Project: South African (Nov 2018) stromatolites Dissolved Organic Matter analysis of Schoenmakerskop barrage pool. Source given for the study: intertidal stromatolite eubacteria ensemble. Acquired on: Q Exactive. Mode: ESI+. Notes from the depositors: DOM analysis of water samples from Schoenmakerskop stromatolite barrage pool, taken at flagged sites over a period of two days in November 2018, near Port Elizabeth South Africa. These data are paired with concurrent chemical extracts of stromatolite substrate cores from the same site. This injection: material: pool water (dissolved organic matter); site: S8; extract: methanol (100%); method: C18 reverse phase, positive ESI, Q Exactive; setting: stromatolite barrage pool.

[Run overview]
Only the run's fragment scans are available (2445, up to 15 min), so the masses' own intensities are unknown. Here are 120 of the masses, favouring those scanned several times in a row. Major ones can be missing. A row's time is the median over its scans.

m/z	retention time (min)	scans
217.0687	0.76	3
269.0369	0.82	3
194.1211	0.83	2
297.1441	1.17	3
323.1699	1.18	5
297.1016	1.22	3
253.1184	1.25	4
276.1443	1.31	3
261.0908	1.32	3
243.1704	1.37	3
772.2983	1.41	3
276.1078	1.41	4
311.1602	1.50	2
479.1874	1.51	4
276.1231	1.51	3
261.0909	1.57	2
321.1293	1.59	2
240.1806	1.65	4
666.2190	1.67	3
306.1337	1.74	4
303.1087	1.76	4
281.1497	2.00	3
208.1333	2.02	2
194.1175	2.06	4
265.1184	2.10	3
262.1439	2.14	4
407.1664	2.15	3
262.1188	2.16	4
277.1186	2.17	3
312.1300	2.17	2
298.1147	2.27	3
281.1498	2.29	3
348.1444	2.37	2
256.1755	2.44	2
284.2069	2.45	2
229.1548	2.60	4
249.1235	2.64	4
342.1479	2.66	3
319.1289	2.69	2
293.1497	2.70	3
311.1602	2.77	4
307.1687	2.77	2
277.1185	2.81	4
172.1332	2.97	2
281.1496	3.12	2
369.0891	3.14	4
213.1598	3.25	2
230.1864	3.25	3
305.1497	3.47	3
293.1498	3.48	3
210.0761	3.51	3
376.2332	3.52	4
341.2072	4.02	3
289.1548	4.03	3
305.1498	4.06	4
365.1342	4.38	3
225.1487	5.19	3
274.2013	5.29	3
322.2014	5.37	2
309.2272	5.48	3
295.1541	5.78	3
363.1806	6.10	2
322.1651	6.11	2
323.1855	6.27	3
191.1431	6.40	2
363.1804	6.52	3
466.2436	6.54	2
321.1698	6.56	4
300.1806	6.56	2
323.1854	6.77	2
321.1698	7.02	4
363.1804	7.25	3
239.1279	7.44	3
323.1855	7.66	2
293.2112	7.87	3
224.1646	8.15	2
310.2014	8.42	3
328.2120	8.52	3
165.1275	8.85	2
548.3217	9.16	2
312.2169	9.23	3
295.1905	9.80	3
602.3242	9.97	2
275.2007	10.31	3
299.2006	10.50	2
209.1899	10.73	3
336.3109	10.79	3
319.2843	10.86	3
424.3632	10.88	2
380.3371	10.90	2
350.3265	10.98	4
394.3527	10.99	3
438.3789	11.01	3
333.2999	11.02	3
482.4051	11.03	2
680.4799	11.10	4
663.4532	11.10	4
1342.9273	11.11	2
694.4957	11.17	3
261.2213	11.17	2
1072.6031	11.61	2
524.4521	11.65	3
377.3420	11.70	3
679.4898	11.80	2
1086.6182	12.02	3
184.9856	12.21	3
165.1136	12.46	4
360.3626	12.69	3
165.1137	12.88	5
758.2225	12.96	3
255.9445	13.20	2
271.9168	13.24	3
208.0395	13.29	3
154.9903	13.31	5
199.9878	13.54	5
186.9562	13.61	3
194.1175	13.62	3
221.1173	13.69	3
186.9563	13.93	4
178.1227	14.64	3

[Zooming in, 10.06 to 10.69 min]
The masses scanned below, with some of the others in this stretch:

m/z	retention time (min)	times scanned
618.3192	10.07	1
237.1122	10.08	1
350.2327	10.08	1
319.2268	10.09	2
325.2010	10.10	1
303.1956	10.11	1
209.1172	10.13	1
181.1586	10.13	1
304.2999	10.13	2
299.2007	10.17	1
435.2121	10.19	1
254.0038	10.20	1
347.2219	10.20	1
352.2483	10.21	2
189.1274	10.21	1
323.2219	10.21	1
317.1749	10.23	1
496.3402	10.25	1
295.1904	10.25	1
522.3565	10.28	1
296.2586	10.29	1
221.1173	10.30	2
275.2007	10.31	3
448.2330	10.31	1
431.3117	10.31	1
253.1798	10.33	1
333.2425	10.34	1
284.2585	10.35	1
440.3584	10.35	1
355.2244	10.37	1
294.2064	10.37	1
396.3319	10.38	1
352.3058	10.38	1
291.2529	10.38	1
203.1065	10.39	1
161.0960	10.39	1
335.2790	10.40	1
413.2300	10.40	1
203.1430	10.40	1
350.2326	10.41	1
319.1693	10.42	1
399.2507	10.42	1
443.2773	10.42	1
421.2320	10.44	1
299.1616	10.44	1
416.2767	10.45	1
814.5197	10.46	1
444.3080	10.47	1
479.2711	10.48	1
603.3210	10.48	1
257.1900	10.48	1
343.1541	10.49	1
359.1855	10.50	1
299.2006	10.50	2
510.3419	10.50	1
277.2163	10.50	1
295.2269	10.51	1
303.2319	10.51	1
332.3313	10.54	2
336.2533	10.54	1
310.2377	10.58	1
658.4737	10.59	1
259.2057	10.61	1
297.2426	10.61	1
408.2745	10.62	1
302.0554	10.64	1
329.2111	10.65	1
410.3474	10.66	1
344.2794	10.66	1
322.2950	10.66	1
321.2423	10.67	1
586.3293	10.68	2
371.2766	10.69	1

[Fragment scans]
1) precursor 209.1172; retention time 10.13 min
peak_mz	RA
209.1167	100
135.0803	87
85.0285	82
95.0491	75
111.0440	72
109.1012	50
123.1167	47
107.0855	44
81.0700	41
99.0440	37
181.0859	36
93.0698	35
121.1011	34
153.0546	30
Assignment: The ion is C12H17O3+. Estimated probability 1.00.
Fragment ions:
209.1167 C12H17O3+ precursor
181.0859 C10H13O3+
153.0546 C8H9O3+
135.0803 C9H11O+
123.1167 C9H15+
111.0440 C6H7O2+
109.1012 C8H13+
107.0855 C8H11+
99.0440 C5H7O2+
95.0491 C6H7O+
93.0698 C7H9+
85.0285 C4H5O2+
81.0700 C6H9+

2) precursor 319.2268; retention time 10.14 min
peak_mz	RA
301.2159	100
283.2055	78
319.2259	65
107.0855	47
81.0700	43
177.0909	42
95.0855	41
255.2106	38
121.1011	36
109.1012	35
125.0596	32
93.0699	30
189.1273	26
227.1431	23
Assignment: The ion is C20H31O3+. Estimated probability 1.00.
Fragment ions:
319.2259 C20H31O3+ precursor
301.2159 C20H29O2+
283.2055 C20H27O+
255.2106 C19H27+
189.1273 C13H17O+
177.0909 C11H13O2+
125.0596 C7H9O2+
109.1012 C8H13+
107.0855 C8H11+
95.0855 C7H11+
93.0699 C7H9+
81.0700 C6H9+

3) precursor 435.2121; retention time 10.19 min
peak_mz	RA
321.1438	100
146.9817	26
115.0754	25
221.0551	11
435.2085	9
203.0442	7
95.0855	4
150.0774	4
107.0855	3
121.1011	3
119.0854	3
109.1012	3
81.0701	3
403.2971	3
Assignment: Likely formula C18H37O8P ([M+Na]+, ion C18H37NaO8P+). Estimated probability 0.94.
Fragment ions:
435.2085 C18H37NaO8P+ precursor
321.1438 C12H27NaO6P+
221.0551 C6H15NaO5P+
203.0442 C6H13NaO4P+
146.9817 C2H5NaO4P+
115.0754 C6H11O2+
95.0855 C7H11+
Candidates for C18H37O8P [M+Na]+, with the chance of each:
bis(2-butoxyethyl) 2-(4-oxobutoxy)ethyl phosphate, CCCCOCCOP(=O)(OCCOCCCC)OCCOCCCC=O: 0.11
CCCCOCCOP(=O)(OCCOCCCC)OCCOC(=O)CCC (in silico): 0.08
CCCCOCCOP(=O)(OCCOCCCC)OCCOC(=O)C(C)C (in silico): 0.03
something else: 0.78

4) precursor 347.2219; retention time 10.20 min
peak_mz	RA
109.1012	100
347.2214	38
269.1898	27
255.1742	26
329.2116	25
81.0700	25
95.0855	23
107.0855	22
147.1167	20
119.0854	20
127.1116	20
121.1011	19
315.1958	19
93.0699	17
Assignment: The ion is C21H31O4+. Estimated probability 1.00.
Fragment ions:
347.2214 C21H31O4+ precursor
329.2116 C21H29O3+
315.1958 C20H27O3+
269.1898 C19H25O+
255.1742 C18H23O+
147.1167 C11H15+
127.1116 C8H15O+
119.0854 C9H11+
109.1012 C8H13+
107.0855 C8H11+
95.0855 C7H11+
93.0699 C7H9+
81.0700 C6H9+

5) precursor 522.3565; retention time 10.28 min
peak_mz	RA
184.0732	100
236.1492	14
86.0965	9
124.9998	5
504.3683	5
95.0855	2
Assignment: The ion is C26H53NO7P+. Estimated probability 1.00.
Fragment ions:
184.0732 C5H15NO4P+
124.9998 C2H6O4P+
86.0965 C5H12N+

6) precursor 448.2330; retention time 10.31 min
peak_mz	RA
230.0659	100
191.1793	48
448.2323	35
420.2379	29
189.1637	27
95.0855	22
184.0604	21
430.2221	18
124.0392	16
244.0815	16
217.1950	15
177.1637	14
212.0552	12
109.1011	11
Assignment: Likely formula C24H33NO7 ([M+H]+, ion C24H34NO7+). Estimated probability 0.81.
Fragment ions:
448.2323 C24H34NO7+ precursor
430.2221 C24H32NO6+
420.2379 C23H34NO6+
244.0815 C10H14NO6+
230.0659 C9H12NO6+
217.1950 C16H25+
212.0552 C9H10NO5+
191.1793 C14H23+
189.1637 C14H21+
184.0604 C8H10NO4+
177.1637 C13H21+
124.0392 C6H6NO2+
109.1011 C8H13+
95.0855 C7H11+

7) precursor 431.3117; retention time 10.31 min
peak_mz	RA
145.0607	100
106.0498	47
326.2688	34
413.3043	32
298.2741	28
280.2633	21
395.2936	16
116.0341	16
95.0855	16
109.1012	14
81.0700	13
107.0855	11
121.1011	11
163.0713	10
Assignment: Likely formula C22H42N2O6 ([M+H]+, ion C22H43N2O6+). Estimated probability 1.00. Likely class: Carboxylic acids and derivatives.
Fragment ions:
326.2688 C19H36NO3+
298.2741 C18H36NO2+
280.2633 C18H34NO+
163.0713 C5H11N2O4+
145.0607 C5H9N2O3+
116.0341 C4H6NO3+
109.1012 C8H13+
107.0855 C8H11+
106.0498 C3H8NO3+
95.0855 C7H11+
81.0700 C6H9+

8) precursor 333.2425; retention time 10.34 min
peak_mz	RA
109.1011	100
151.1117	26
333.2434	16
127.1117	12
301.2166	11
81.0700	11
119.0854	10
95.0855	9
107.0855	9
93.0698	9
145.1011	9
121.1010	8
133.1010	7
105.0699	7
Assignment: The ion is C21H33O3+. Estimated probability 1.00.
Fragment ions:
333.2434 C21H33O3+ precursor
301.2166 C20H29O2+
151.1117 C10H15O+
145.1011 C11H13+
127.1117 C8H15O+
119.0854 C9H11+
109.1011 C8H13+
107.0855 C8H11+
105.0699 C8H9+
95.0855 C7H11+
93.0698 C7H9+
81.0700 C6H9+

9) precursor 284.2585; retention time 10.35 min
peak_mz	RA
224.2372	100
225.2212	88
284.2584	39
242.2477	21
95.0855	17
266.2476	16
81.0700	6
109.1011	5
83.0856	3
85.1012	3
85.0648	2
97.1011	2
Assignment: Likely formula C17H33NO2 ([M+H]+, ion C17H34NO2+). Estimated probability 0.95.
Fragment ions:
284.2584 C17H34NO2+ precursor
266.2476 C17H32NO+
242.2477 C15H32NO+
225.2212 C15H29O+
224.2372 C15H30N+
109.1011 C8H13+
95.0855 C7H11+
81.0700 C6H9+
Candidates for C17H33NO2 [M+H]+, with the chance of each:
CCCCCCCCCCCC(=O)CCCNC(C)=O (in silico): 0.16
something else: 0.84

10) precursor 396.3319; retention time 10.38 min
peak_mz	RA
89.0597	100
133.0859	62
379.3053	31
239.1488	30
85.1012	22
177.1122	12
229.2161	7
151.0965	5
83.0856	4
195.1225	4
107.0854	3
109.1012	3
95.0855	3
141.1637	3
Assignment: Likely formula C20H42O6 ([M+NH4]+, ion C20H46NO6+). Estimated probability 0.95.
Fragment ions:
379.3053 C20H43O6+
239.1488 C10H23O6+
177.1122 C8H17O4+
151.0965 C6H15O4+
89.0597 C4H9O2+
85.1012 C6H13+
83.0856 C6H11+
Candidates for C20H42O6 [M+NH4]+, with the chance of each:
2-[2-[2-[2-(2-decoxyethoxy)ethoxy]ethoxy]ethoxy]ethanol, CCCCCCCCCCOCCOCCOCCOCCOCCO: 0.52
CCCCC(C)CCCCOCCOCCOCCOCCOCCO: 0.06
CCCCCCC(C)CCOCCOCCOCCOCCOCCO: 0.05
CC(C)CCCCCCCOCCOCCOCCOCCOCCO: 0.04
CCCCCC(C)CCCOCCOCCOCCOCCOCCO: 0.04
something else: 0.29

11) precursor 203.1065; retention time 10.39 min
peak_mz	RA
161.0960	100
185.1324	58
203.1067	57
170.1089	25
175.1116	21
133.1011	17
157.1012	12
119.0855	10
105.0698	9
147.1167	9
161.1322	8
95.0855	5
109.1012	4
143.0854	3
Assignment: The ion is C13H15O2+. Estimated probability 1.00.
Fragment ions:
203.1067 C13H15O2+ precursor
175.1116 C12H15O+
161.0960 C11H13O+
157.1012 C12H13+
147.1167 C11H15+
119.0855 C9H11+
105.0698 C8H9+
95.0855 C7H11+

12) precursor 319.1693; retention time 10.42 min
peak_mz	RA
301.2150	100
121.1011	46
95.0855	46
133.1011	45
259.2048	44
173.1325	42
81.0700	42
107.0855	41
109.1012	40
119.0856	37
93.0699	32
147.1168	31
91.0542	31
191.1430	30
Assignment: By mass alone: 173.1325 C13H17+, 147.1168 C11H15+, 119.0856 C9H11+, 109.1012 C8H13+, 107.0855 C8H11+, 95.0855 C7H11+, 93.0699 C7H9+, 91.0542 C7H7+, 81.0700 C6H9+.

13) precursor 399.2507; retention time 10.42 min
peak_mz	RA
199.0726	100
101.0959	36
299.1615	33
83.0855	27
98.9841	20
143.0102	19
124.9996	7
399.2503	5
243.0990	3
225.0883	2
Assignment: Level 2: Tri(butoxyethyl)phosphate | C18H39O7P | [M+H]+ | P(=O)(OCCOCCCC)(OCCOCCCC)OCCOCCCC.
Fragment ions:
399.2503 C18H40O7P+ precursor
299.1615 C12H28O6P+ (*OP(=O)(OCCOCCCC)OCCOCCCC)
243.0990 C8H20O6P+
225.0883 C8H18O5P+
199.0726 C6H16O5P+
143.0102 C2H8O5P+
124.9996 C2H6O4P+
101.0959 C6H13O+ (*CCOCCCC)
98.9841 H4O4P+
83.0855 C6H11+

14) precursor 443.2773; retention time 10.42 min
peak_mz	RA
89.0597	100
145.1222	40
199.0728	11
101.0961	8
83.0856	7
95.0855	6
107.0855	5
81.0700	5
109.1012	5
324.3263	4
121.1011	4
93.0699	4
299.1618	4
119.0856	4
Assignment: Ion formula probably C20H44O8P+. Estimated probability 0.53.
Fragment ions:
199.0728 C6H16O5P+
145.1222 C8H17O2+
109.1012 C8H13+
107.0855 C8H11+
101.0961 C6H13O+
95.0855 C7H11+
93.0699 C7H9+
89.0597 C4H9O2+
83.0856 C6H11+
81.0700 C6H9+

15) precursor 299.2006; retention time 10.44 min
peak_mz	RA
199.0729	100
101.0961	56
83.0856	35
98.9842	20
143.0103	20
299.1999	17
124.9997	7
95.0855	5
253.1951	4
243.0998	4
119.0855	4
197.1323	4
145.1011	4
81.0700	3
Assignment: The ion is C20H27O2+.

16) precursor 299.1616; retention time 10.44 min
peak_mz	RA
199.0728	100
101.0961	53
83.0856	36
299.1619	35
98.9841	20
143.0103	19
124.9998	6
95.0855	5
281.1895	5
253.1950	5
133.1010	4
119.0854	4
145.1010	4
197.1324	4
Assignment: Likely Bis(2-butoxyethyl) hydrogen phosphate, CCCCOCCOP(=O)(O)OCCOCCCC or a close isomer (C12H27O6P, [M+H]+). Estimated probability 0.83.
Fragment ions:
299.1619 C12H28O6P+ precursor
199.0728 C6H16O5P+
145.1010 C11H13+
143.0103 C2H8O5P+
124.9998 C2H6O4P+
119.0854 C9H11+
101.0961 C6H13O+
98.9841 H4O4P+
95.0855 C7H11+
83.0856 C6H11+
Candidates for C12H27O6P [M+H]+, with the chance of each:
Bis(2-butoxyethyl) hydrogen phosphate, CCCCOCCOP(=O)(O)OCCOCCCC: 0.31
something else: 0.69

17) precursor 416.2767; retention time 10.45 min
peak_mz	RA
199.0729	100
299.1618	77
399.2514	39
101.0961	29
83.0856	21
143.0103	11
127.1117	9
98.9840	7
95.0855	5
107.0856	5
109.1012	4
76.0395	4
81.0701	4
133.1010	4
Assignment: Appears at about the same time as scan 13, and the two masses fit one molecule, C18H39O7P, as [M+H]+ there and [M+NH4]+ here. Likely Tri(butoxyethyl)phosphate, CCCCOCCOP(=O)(OCCOCCCC)OCCOCCCC or a close isomer (C18H39O7P, [M+NH4]+). Estimated probability 0.90.
Fragment ions:
399.2514 C18H40O7P+
299.1618 C12H28O6P+
199.0729 C6H16O5P+
143.0103 C2H8O5P+
127.1117 C8H15O+
109.1012 C8H13+
107.0856 C8H11+
101.0961 C6H13O+
98.9840 H4O4P+
95.0855 C7H11+
83.0856 C6H11+
81.0701 C6H9+
Candidates for C18H39O7P [M+NH4]+, with the chance of each:
Tri(butoxyethyl)phosphate, CCCCOCCOP(=O)(OCCOCCCC)OCCOCCCC: 0.41
tris[2-(2-methylpropoxy)ethyl] phosphate, CC(C)COCCOP(=O)(OCCOCC(C)C)OCCOCC(C)C: 0.05
something else: 0.54

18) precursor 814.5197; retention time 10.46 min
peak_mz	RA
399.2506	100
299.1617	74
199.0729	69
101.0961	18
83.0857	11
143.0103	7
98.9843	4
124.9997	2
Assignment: Appears at about the same time as scan 13, and the two masses fit one molecule, C18H39O7P, as [M+H]+ there and [2M+NH4]+ here. Likely Tri(butoxyethyl)phosphate, CCCCOCCOP(=O)(OCCOCCCC)OCCOCCCC (C18H39O7P, [2M+NH4]+). This ion alone may not settle the call. Estimated probability 0.84.
Fragment ions:
399.2506 C18H40O7P+
299.1617 C12H28O6P+ (*OP(=O)(OCCOCCCC)OCCOCCCC)
199.0729 C6H16O5P+
143.0103 C2H8O5P+
101.0961 C6H13O+ (*CCOCCCC)
83.0857 C6H11+

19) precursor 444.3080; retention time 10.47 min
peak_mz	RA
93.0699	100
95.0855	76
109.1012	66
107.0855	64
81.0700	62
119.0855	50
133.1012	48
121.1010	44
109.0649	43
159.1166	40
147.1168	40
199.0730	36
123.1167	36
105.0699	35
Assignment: Ion formula probably C20H47NO7P+. This scan alone may not settle the call. Estimated probability 0.78.
Fragment ions:
199.0730 C6H16O5P+
159.1166 C12H15+
147.1168 C11H15+
123.1167 C9H15+
119.0855 C9H11+
109.1012 C8H13+
109.0649 C7H9O+
107.0855 C8H11+
105.0699 C8H9+
95.0855 C7H11+
93.0699 C7H9+
81.0700 C6H9+

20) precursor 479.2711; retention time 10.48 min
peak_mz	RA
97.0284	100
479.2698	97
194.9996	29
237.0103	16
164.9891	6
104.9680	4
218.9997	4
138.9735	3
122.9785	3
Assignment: Formula candidates: C20H39N4O9+, score 0.29. By mass alone: 97.0284 C5H5O2+.

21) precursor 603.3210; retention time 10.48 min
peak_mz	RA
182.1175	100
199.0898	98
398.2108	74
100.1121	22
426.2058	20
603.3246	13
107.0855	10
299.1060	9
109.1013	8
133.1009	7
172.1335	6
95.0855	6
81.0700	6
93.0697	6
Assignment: Formula candidates: C31H47N4O6S+, score 0.19. By mass alone: 172.1335 C9H18NO2+, 109.1013 C8H13+, 107.0855 C8H11+, 100.1121 C6H14N+, 95.0855 C7H11+, 93.0697 C7H9+, 81.0700 C6H9+.

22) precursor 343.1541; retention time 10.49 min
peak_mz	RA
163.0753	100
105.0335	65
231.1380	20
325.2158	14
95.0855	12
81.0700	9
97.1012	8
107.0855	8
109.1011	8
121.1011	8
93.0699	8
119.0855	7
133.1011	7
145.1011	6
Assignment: Likely Di(propylene glycol) dibenzoate, CC(COCC(C)OC(=O)c1ccccc1)OC(=O)c1ccccc1 or a close isomer (C20H22O5, [M+H]+). Estimated probability 0.76.
Fragment ions:
231.1380 C15H19O2+
163.0753 C10H11O2+
145.1011 C11H13+
119.0855 C9H11+
109.1011 C8H13+
107.0855 C8H11+
105.0335 C7H5O+
97.1012 C7H13+
95.0855 C7H11+
93.0699 C7H9+
81.0700 C6H9+
Candidates for C20H22O5 [M+H]+, with the chance of each:
Di(propylene glycol) dibenzoate, CC(COCC(C)OC(=O)c1ccccc1)OC(=O)c1ccccc1: 0.14
2-(2-benzoyloxypropoxy)propyl benzoate, CC(COC(=O)c1ccccc1)OCC(C)OC(=O)c1ccccc1: 0.03
1-(1-benzoyloxypropoxy)propyl benzoate, CCC(OC(=O)c1ccccc1)OC(CC)OC(=O)c1ccccc1: 0.03
something else: 0.80

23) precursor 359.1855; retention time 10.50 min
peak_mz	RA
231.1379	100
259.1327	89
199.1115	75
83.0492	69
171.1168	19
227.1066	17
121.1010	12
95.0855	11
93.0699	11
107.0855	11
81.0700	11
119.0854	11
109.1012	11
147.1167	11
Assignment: The ion is C21H27O5+. Estimated probability 1.00.
Fragment ions:
259.1327 C16H19O3+
231.1379 C15H19O2+
227.1066 C15H15O2+
199.1115 C14H15O+
171.1168 C13H15+
147.1167 C11H15+
119.0854 C9H11+
109.1012 C8H13+
107.0855 C8H11+
95.0855 C7H11+
93.0699 C7H9+
83.0492 C5H7O+
81.0700 C6H9+

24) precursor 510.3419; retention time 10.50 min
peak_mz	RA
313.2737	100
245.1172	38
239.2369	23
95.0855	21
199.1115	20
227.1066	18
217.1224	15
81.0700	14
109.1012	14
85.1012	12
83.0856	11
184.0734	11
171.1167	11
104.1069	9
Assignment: Formula candidates: C28H48NO7+, score 0.78. Under C28H48NO7+: fragments: 313.2737 C19H37O3+, 245.1172 C15H17O3+, 239.2369 C16H31O+, 227.1066 C15H15O2+, 217.1224 C14H17O2+, 199.1115 C14H15O+, 171.1167 C13H15+, 109.1012 C8H13+, 104.1069 C5H14NO+, 95.0855 C7H11+, 85.1012 C6H13+, 83.0856 C6H11+, 81.0700 C6H9+.

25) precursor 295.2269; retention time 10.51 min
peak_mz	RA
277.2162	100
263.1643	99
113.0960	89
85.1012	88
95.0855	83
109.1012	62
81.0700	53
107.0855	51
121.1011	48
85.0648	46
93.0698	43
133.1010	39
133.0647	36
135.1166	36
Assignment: The ion is C18H31O3+. Estimated probability 1.00.
Fragment ions:
277.2162 C18H29O2+
135.1166 C10H15+
133.0647 C9H9O+
113.0960 C7H13O+
109.1012 C8H13+
107.0855 C8H11+
95.0855 C7H11+
93.0698 C7H9+
85.1012 C6H13+
85.0648 C5H9O+
81.0700 C6H9+

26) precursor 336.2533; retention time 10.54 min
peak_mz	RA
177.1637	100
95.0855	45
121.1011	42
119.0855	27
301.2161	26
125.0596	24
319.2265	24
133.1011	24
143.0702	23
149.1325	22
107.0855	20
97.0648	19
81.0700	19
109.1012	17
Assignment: The ion is C20H34NO3+. Estimated probability 1.00.
Fragment ions:
319.2265 C20H31O3+
301.2161 C20H29O2+
177.1637 C13H21+
149.1325 C11H17+
143.0702 C7H11O3+
125.0596 C7H9O2+
119.0855 C9H11+
109.1012 C8H13+
107.0855 C8H11+
97.0648 C6H9O+
95.0855 C7H11+
81.0700 C6H9+

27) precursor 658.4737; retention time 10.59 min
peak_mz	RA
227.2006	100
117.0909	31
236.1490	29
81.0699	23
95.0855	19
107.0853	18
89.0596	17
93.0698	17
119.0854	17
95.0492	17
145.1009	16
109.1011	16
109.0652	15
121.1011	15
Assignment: The ion is C32H68NO12+. This scan alone may not settle the call. Estimated probability 0.96.
Fragment ions:
236.1490 C10H22NO5+
227.2006 C14H27O2+
145.1009 C11H13+
119.0854 C9H11+
117.0909 C6H13O2+
109.1011 C8H13+
109.0652 C7H9O+
107.0853 C8H11+
95.0855 C7H11+
95.0492 C6H7O+
93.0698 C7H9+
89.0596 C4H9O2+
81.0699 C6H9+

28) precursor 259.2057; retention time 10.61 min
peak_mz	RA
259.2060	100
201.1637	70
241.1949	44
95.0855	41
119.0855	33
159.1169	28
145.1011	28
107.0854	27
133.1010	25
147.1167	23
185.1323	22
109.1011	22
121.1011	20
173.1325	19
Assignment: The ion is C18H27O+. Estimated probability 1.00.
Fragment ions:
259.2060 C18H27O+ precursor
241.1949 C18H25+
201.1637 C15H21+
185.1323 C14H17+
173.1325 C13H17+
159.1169 C12H15+
147.1167 C11H15+
145.1011 C11H13+
119.0855 C9H11+
109.1011 C8H13+
107.0854 C8H11+
95.0855 C7H11+

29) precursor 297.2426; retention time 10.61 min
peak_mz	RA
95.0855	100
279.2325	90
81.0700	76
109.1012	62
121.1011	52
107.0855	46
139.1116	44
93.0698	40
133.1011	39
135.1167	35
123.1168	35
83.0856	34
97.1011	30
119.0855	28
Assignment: The ion is C18H33O3+. Estimated probability 1.00.
Fragment ions:
279.2325 C18H31O2+
139.1116 C9H15O+
135.1167 C10H15+
123.1168 C9H15+
119.0855 C9H11+
109.1012 C8H13+
107.0855 C8H11+
97.1011 C7H13+
95.0855 C7H11+
93.0698 C7H9+
83.0856 C6H11+
81.0700 C6H9+

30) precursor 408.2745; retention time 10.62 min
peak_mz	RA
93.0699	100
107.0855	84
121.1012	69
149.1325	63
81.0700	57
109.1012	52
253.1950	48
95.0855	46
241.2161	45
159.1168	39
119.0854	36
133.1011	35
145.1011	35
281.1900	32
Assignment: Likely formula C23H34O5 ([M+NH4]+, ion C23H38NO5+). Estimated probability 0.95.
Fragment ions:
281.1900 C20H25O+
241.2161 C15H29O2+
159.1168 C12H15+
149.1325 C11H17+
145.1011 C11H13+
119.0854 C9H11+
109.1012 C8H13+
107.0855 C8H11+
95.0855 C7H11+
93.0699 C7H9+
81.0700 C6H9+

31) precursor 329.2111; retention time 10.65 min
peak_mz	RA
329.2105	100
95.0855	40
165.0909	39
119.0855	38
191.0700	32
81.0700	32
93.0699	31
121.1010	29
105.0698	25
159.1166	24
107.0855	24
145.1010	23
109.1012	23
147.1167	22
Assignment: Formula only (level 4): ion C21H29O3+; adduct uncertain.
Fragment ions:
329.2105 C21H29O3+ precursor
191.0700 C11H11O3+
165.0909 C10H13O2+
159.1166 C12H15+
147.1167 C11H15+
145.1010 C11H13+
119.0855 C9H11+
109.1012 C8H13+
107.0855 C8H11+
105.0698 C8H9+
95.0855 C7H11+
93.0699 C7H9+
81.0700 C6H9+

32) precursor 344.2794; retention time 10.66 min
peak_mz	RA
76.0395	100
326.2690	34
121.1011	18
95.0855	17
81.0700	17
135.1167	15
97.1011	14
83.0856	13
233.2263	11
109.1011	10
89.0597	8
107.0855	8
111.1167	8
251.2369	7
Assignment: The ion is C19H38NO4+. Estimated probability 1.00.
Fragment ions:
326.2690 C19H36NO3+
251.2369 C17H31O+
233.2263 C17H29+
135.1167 C10H15+
111.1167 C8H15+
109.1011 C8H13+
107.0855 C8H11+
97.1011 C7H13+
95.0855 C7H11+
83.0856 C6H11+
81.0700 C6H9+
76.0395 C2H6NO2+

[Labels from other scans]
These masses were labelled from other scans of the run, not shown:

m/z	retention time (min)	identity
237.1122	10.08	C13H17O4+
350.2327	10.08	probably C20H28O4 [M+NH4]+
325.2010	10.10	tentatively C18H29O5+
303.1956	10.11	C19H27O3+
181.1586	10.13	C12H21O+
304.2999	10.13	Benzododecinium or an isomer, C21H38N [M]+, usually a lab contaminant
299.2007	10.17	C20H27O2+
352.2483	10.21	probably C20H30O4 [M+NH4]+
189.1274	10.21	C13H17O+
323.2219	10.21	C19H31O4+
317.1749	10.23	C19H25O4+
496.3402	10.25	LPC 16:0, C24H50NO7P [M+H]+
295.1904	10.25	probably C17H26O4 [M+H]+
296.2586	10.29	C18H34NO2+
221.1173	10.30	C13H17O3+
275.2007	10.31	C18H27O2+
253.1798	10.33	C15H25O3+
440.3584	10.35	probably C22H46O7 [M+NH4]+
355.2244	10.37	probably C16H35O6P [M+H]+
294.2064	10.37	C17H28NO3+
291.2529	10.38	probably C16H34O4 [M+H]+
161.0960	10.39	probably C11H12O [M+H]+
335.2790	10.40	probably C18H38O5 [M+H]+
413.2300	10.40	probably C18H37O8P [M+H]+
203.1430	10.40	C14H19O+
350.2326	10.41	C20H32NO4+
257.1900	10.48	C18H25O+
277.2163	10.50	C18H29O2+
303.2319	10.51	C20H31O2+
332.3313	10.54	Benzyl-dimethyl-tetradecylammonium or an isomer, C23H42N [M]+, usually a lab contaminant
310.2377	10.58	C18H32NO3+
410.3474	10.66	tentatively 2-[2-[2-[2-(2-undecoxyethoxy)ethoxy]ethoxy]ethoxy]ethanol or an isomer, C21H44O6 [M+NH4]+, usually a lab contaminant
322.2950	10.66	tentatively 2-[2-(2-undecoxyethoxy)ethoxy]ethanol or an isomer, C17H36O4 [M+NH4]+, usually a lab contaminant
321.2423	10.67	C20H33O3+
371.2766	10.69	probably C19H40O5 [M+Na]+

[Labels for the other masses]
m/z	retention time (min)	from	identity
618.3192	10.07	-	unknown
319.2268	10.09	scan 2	C20H31O3+
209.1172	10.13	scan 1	C12H17O3+
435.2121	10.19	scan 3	probably C18H37O8P [M+Na]+
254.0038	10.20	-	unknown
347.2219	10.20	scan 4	C21H31O4+
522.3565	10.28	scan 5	C26H53NO7P+
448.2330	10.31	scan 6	probably C24H33NO7 [M+H]+
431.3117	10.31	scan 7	probably C22H42N2O6 [M+H]+
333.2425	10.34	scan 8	C21H33O3+
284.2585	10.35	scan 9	probably C17H33NO2 [M+H]+
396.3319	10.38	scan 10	probably C20H42O6 [M+NH4]+
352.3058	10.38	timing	probably [M+NH4]+ of the molecule that gives 335.2790 (C18H38O5)
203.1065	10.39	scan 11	C13H15O2+
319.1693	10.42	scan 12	unknown
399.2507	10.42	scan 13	putatively Tri(butoxyethyl)phosphate, C18H39O7P [M+H]+, usually a lab contaminant
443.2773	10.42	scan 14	tentatively C20H44O8P+
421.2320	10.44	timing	probably [M+Na]+ of the molecule that gives 399.2507 (putatively Tri(butoxyethyl)phosphate), usually a lab contaminant
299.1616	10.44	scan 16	likely Bis(2-butoxyethyl) hydrogen phosphate or an isomer, C12H27O6P [M+H]+, usually a lab contaminant
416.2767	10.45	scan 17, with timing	probably [M+NH4]+ of the molecule that gives 399.2507 (putatively Tri(butoxyethyl)phosphate), usually a lab contaminant
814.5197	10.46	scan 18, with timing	probably [2M+NH4]+ of the molecule that gives 399.2507 (putatively Tri(butoxyethyl)phosphate), usually a lab contaminant
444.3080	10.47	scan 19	tentatively C20H47NO7P+
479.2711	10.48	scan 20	unknown
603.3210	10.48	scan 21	unknown
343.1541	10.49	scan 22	likely Di(propylene glycol) dibenzoate or an isomer, C20H22O5 [M+H]+, usually a lab contaminant
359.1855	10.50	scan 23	C21H27O5+
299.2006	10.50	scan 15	probably C20H27O2+
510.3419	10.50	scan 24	unknown
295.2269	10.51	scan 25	C18H31O3+
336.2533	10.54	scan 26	C20H34NO3+
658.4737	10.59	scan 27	probably C32H68NO12+
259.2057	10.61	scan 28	C18H27O+
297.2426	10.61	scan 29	C18H33O3+
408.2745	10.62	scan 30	probably C23H34O5 [M+NH4]+
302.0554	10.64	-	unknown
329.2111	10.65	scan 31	C21H29O3+
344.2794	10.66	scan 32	C19H38NO4+
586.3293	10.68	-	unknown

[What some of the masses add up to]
- At 10.40 min, 2 masses probably come from one molecule, C18H38O5: 335.2790 [M+H]+ and 352.3058 [M+NH4]+.
- At 10.42 min, 4 masses probably come from one molecule, putatively Tri(butoxyethyl)phosphate (C18H39O7P), usually a lab contaminant: 399.2507 [M+H]+, 421.2320 [M+Na]+, 416.2767 [M+NH4]+ and 814.5197 [2M+NH4]+.